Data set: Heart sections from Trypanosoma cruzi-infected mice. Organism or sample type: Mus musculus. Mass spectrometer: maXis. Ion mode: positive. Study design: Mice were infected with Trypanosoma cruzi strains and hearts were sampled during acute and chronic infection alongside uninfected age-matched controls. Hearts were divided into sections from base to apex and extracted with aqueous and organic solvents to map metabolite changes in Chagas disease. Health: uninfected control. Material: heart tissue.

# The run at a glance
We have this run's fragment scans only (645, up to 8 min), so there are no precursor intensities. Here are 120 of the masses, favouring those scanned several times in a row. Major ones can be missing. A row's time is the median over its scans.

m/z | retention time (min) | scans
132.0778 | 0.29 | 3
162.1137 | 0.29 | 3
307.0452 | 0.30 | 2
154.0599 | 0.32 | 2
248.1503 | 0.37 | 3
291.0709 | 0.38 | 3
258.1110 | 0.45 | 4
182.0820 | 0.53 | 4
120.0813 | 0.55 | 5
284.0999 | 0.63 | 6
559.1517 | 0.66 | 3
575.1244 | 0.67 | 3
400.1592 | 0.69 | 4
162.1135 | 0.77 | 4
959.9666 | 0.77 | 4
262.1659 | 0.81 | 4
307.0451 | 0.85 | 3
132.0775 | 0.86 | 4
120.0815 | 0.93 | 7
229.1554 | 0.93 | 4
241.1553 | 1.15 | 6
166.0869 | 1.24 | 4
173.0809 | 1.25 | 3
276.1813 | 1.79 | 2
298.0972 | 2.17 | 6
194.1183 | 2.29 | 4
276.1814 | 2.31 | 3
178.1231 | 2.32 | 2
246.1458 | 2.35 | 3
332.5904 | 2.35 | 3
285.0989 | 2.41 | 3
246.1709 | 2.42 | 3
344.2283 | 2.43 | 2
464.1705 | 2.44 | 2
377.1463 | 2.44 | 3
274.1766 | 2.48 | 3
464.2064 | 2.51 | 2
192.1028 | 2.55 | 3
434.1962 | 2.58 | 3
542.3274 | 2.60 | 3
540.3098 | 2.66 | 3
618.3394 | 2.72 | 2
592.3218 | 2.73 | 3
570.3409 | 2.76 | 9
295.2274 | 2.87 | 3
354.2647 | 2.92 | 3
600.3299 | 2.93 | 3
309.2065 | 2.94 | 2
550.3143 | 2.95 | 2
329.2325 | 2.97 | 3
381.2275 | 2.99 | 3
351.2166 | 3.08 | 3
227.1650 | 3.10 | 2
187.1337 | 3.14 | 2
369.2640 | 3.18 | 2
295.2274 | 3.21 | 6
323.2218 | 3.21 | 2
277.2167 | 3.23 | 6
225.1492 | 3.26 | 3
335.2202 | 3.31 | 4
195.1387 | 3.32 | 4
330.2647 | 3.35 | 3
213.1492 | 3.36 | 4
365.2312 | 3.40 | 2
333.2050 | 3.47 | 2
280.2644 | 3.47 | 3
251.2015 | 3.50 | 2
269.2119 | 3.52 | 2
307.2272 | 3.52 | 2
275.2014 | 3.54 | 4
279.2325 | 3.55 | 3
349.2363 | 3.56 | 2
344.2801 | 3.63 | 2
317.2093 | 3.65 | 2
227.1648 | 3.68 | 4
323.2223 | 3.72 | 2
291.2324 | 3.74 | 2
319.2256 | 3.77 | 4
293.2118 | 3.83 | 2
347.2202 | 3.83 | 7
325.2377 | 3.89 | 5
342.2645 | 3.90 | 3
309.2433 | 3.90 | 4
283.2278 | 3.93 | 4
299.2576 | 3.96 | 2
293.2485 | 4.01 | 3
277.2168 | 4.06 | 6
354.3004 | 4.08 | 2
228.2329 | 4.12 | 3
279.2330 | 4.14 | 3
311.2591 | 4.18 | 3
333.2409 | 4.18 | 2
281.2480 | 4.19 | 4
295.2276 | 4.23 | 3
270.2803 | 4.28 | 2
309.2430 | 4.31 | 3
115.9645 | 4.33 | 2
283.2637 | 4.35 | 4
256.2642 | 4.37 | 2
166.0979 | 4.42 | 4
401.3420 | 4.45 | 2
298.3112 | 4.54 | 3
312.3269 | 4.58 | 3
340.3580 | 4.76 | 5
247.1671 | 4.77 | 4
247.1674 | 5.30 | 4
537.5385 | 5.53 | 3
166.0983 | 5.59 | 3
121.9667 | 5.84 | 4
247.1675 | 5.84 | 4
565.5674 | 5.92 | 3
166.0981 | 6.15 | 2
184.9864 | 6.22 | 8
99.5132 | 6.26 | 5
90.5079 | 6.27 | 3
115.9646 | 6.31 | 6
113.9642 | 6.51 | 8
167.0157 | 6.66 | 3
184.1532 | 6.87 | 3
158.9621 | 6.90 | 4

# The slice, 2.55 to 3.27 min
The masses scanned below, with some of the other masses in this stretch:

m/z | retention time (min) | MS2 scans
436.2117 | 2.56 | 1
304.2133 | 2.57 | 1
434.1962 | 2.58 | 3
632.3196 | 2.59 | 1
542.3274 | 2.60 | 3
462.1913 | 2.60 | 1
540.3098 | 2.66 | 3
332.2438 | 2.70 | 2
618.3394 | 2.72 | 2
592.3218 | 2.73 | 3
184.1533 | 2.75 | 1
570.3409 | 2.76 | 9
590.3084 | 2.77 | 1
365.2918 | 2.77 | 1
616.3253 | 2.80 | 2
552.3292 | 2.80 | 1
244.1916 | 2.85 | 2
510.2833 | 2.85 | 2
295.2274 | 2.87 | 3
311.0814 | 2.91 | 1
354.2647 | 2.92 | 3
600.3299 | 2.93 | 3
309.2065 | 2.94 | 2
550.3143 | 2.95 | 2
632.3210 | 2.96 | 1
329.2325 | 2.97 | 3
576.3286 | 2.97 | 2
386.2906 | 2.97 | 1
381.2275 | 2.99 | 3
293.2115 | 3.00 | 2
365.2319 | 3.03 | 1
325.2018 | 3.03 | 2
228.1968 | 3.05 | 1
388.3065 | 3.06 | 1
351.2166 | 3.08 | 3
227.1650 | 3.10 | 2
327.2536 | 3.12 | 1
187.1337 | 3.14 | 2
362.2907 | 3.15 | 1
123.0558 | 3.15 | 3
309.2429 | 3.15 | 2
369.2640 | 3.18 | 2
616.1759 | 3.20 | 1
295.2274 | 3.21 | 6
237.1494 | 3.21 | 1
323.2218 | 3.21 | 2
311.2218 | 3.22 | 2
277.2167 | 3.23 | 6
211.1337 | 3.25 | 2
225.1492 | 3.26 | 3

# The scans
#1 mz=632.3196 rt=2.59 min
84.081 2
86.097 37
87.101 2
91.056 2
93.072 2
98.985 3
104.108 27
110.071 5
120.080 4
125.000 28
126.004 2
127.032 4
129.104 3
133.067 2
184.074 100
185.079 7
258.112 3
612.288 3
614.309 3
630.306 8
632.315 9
Ion formula probably C30H51NO11P+. Another ion of the same compound would help confirm this.

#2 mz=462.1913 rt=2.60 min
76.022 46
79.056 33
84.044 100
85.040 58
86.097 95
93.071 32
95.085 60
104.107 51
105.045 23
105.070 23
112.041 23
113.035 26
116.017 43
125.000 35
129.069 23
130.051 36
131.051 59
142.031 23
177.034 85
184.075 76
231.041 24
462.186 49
Fragments with one fitting formula: 104.107 C5H14NO+, 93.071 C7H9+, 86.097 C5H12N+, 85.040 C3H5N2O+, 79.056 C6H7+. Ranked ion formulas (unconfirmed): C19H32N3O8S+ 0.10. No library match.

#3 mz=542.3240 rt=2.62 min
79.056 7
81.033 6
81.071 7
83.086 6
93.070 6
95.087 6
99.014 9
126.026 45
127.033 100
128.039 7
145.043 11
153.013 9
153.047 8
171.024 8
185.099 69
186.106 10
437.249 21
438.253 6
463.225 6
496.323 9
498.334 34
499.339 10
Neutral losses: CO2 to 498.334. Fragments with one fitting formula: 95.087 C7H11+, 83.086 C6H11+, 81.071 C6H9+, 79.056 C6H7+. Formula: undetermined. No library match.

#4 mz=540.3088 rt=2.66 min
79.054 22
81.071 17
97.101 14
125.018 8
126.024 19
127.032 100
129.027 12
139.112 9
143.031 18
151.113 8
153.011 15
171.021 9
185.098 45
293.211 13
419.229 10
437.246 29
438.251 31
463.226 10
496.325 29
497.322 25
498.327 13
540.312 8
Fragments with one fitting formula: 97.101 C7H13+, 81.071 C6H9+. Formula: undetermined. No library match.

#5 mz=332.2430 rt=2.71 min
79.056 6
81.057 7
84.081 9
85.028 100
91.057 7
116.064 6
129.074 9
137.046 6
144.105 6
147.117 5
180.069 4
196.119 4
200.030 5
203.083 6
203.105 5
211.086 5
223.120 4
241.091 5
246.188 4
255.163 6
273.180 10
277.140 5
Ion formula C17H34NO5+; adduct and structure open. Class: Fatty Acyls. A better scan would help confirm this.

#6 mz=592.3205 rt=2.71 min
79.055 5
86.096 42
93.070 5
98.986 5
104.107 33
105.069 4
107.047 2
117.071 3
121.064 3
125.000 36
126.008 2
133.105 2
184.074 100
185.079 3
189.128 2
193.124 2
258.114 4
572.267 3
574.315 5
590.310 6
Fragment formulas: 574.315 C28H49NO9P+, 125.000 C2H6O4P+, 104.107 C5H14NO+, 98.986 H4O4P+, 86.096 C5H12N+, 79.055 C6H7+. Tentatively 2-(prostaglandin H2)-glycero-3-phosphocholine, CCCCCC(O)C=CC1C2CC(OO2)C1CC=CCCCC(=O)OC(CO)COP(=O)([O-])OCC[N+](C)(C)C or a related isomer (C28H50NO10P, [M+H]+). Class: Fatty Acyls.
Possible structures for C28H50NO10P [M+H]+ (probability): 0.16 2-(prostaglandin H2)-glycero-3-phosphocholine, CCCCCC(O)C=CC1C2CC(OO2)C1CC=CCCCC(=O)OC(CO)COP(=O)([O-])OCC[N+](C)(C)C | 0.12 2-(prostaglandin E2)-glycero-3-phosphocholine, CCCCCC(O)C=CC1C(O)CC(=O)C1CC=CCCCC(=O)OC(CO)COP(=O)([O-])OCC[N+](C)(C)C | 0.72 other

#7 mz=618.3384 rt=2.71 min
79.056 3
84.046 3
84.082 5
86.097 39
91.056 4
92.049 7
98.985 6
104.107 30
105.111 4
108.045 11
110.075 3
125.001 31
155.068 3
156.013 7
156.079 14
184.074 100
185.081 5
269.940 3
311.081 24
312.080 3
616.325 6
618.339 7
Peaks explained: 311.081 C18H16O3P+, 125.001 C2H6O4P+, 104.107 C5H14NO+, 86.097 C5H12N+. A weak lead: PC 22:4;O2, C30H52NO10P, [M+H]+.

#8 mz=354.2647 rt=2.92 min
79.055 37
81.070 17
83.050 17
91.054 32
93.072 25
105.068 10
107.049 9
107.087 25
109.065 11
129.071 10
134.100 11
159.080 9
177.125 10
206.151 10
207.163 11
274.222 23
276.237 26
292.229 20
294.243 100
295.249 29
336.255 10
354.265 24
Peaks explained: 294.243 C18H32NO2+, 79.055 C6H7+. Ion formula C20H36NO4+; adduct and structure open.

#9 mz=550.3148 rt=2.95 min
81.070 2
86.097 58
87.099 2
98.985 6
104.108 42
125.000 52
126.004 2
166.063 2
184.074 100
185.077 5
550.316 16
Peaks explained: 184.074 C5H15NO4P+, 125.000 C2H6O4P+, 104.108 C5H14NO+, 98.985 H4O4P+, 86.097 C5H12N+. Ion formula C26H49NO9P+; adduct and structure open. Class: Glycerophospholipids.

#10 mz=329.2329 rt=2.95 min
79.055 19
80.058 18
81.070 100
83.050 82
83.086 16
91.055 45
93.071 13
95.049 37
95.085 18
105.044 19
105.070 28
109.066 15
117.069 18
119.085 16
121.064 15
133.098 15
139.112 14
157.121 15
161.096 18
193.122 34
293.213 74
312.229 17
Fragments: 83.050 C5H7O+, 81.070 C6H9+. Ion formula C18H33O5+; adduct and structure open.

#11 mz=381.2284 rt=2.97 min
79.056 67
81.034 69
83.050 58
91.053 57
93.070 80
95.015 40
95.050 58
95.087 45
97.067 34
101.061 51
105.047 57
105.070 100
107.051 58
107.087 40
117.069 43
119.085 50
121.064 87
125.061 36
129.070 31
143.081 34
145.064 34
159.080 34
Peaks explained: 121.064 C8H9O+, 105.070 C8H9+, 93.070 C7H9+, 81.034 C5H5O+. Likely formula C21H32O6 ([M+H]+, ion C21H33O6+).

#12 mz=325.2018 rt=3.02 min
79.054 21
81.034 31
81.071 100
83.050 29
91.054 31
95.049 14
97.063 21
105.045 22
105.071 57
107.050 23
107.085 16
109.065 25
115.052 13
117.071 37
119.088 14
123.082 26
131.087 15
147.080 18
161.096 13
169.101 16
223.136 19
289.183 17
Fragments: 117.071 C9H9+, 105.071 C8H9+, 81.071 C6H9+. Ion formula probably C18H29O5+.

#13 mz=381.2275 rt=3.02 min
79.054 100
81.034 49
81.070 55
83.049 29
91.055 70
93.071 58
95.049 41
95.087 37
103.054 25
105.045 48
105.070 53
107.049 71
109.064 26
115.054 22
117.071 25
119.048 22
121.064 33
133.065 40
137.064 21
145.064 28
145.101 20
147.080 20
Peaks explained: 107.049 C7H7O+, 79.054 C6H7+. Ion formula C21H33O6+; adduct and structure open.

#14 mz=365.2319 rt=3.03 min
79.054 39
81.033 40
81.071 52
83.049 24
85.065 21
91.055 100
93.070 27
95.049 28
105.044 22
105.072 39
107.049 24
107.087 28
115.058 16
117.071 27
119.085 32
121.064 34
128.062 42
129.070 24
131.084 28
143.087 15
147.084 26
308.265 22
Assigned product ions: 91.055 C7H7+, 81.071 C6H9+. Ion formula C21H33O5+; adduct and structure open.

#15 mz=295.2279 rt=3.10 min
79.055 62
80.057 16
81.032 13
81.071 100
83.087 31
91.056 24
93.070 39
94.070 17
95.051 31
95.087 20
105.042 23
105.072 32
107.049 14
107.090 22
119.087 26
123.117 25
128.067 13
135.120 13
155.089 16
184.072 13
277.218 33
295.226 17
Peaks explained: 277.218 C18H29O2+, 119.087 C9H11+, 93.070 C7H9+, 83.087 C6H11+, 81.071 C6H9+, 79.055 C6H7+. Ion formula probably C18H31O3+.

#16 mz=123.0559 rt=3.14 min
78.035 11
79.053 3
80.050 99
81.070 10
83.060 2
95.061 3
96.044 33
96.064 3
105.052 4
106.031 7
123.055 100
The precursor loses CHN (hydrogen cyanide) to 96.044, CHNO (isocyanic acid) to 80.050, CH3NO (formamide (or NH3 + CO)) to 78.035. Nicotinamide, C6H6N2O, [M+H]+, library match (level 2). SMILES NC(=O)c1cccnc1 The spectrum does not separate it from Isonicotinamide (NC(=O)c1ccncc1). Class: Organoheterocyclic compounds > Pyridines and derivatives.

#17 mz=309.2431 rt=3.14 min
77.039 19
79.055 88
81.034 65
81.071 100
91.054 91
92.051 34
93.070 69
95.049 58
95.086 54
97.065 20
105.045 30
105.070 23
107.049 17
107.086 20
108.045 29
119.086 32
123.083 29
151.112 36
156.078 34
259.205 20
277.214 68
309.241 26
Fragments: 93.070 C7H9+, 91.054 C7H7+, 81.071 C6H9+, 79.055 C6H7+. Ion formula C19H33O3+; adduct and structure open. Class: Fatty Acyls.

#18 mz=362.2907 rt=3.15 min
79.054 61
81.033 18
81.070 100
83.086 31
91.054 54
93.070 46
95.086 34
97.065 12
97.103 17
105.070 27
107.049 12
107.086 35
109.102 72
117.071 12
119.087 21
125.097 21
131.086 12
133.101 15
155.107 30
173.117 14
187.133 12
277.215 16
Fragment formulas: 109.102 C8H13+, 107.086 C8H11+, 93.070 C7H9+, 91.054 C7H7+, 81.070 C6H9+, 79.054 C6H7+. Probably FA 18:1;O3 methyl ester, C19H36O5, as [M+NH4]+.

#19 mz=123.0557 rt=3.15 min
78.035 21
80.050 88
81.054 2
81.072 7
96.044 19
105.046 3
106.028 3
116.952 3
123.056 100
Peaks explained: 96.044 C5H6NO+, 80.050 C5H6N+, 78.035 C5H4N+. [M+H]+ of C6H6N2O: Nicotinamide, NC(=O)c1cccnc1. Class: Pyridines and derivatives.
Possible structures for C6H6N2O [M+H]+ (probability): 0.90 Nicotinamide, NC(=O)c1cccnc1 | 0.10 other

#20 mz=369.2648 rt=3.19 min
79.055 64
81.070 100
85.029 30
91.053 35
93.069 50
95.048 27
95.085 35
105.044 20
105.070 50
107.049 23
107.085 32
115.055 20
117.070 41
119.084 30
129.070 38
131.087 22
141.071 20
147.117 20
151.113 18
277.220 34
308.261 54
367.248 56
Fragment formulas: 129.070 C10H9+, 117.070 C9H9+, 105.070 C8H9+, 93.069 C7H9+, 81.070 C6H9+, 79.055 C6H7+. Ion formula C21H37O5+; adduct and structure open.

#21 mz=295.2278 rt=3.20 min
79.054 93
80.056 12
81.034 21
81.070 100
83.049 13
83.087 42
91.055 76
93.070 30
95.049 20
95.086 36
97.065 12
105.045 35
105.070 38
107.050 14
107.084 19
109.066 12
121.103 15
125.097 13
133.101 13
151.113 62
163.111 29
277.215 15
Fragment formulas: 91.055 C7H7+, 81.070 C6H9+, 79.054 C6H7+. Ion formula probably C18H31O3+.

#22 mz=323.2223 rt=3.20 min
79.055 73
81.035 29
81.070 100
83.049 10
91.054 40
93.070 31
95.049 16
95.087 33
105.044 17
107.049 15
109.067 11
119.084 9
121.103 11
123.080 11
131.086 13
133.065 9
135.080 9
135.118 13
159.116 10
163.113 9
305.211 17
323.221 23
Ion formula C19H31O4+; adduct and structure open.

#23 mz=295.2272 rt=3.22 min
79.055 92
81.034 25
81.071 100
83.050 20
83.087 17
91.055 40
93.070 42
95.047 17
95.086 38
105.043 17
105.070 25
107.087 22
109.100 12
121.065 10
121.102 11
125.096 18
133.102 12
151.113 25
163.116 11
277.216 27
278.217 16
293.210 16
Fragments: 81.071 C6H9+, 79.055 C6H7+. Ion formula probably C18H31O3+.

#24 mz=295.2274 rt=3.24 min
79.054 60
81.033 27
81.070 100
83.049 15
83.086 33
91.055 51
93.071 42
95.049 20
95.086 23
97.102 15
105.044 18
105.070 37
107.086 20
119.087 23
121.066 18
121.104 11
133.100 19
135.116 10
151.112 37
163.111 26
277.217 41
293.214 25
Peaks explained: 277.217 C18H29O2+, 105.070 C8H9+, 93.071 C7H9+, 91.055 C7H7+, 81.070 C6H9+, 79.054 C6H7+. Ion formula probably C18H31O3+.

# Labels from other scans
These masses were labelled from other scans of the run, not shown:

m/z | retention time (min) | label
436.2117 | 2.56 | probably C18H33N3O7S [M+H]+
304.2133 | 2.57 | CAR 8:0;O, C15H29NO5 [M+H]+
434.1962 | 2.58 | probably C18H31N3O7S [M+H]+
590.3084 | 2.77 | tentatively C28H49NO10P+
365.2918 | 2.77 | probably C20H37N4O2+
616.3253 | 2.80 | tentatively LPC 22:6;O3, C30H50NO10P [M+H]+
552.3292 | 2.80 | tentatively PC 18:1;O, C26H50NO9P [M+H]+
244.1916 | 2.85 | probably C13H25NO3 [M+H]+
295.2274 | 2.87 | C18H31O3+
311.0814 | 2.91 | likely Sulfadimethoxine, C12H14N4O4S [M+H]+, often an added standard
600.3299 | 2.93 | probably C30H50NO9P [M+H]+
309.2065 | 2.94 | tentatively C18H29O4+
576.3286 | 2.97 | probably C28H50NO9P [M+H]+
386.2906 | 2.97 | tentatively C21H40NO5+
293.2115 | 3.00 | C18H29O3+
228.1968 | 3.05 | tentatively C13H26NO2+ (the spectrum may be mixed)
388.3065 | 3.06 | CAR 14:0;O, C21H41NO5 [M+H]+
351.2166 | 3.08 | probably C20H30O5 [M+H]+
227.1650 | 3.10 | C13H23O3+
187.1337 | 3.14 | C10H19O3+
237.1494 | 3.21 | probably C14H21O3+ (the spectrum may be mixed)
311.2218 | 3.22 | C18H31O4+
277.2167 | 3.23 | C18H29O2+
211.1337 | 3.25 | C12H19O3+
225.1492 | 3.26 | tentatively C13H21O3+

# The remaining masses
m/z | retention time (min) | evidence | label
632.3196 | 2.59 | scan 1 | tentatively C30H51NO11P+
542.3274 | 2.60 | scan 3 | unassigned
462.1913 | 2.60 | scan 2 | unassigned
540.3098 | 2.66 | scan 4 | unassigned
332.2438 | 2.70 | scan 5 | probably C17H34NO5+
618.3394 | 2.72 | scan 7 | tentatively PC 22:4;O2, C30H52NO10P [M+H]+
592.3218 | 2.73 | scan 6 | tentatively 2-(prostaglandin H2)-glycero-3-phosphocholine or an isomer, C28H50NO10P [M+H]+
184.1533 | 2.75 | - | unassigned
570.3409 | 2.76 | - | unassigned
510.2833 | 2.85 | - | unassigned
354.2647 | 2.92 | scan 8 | C20H36NO4+
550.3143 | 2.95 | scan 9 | C26H49NO9P+
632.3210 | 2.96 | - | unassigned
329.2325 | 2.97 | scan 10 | C18H33O5+
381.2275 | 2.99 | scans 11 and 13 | probably C21H32O6 [M+H]+
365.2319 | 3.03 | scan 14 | C21H33O5+
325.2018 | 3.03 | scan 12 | tentatively C18H29O5+
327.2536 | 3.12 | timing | probably [M+H-H2O]+ of the molecule that gives 362.2907 (likely FA 18:1;O3 methyl ester)
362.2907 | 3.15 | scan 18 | likely FA 18:1;O3 methyl ester, C19H36O5 [M+NH4]+
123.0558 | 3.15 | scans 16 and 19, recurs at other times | putatively Nicotinamide or an isomer, C6H6N2O [M+H]+ (perhaps background, or a peak's tail)
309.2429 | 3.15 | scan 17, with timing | probably [M+H-2H2O]+ of the molecule that gives 362.2907 (likely FA 18:1;O3 methyl ester)
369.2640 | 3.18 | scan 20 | C21H37O5+
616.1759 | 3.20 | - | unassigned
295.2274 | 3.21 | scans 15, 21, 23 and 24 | tentatively C18H31O3+
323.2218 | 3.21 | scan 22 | C19H31O4+

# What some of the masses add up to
- At 3.15 min, 3 masses probably come from one molecule, likely FA 18:1;O3 methyl ester (C19H36O5): 362.2907 [M+NH4]+, 327.2536 [M+H-H2O]+ and 309.2429 [M+H-2H2O]+.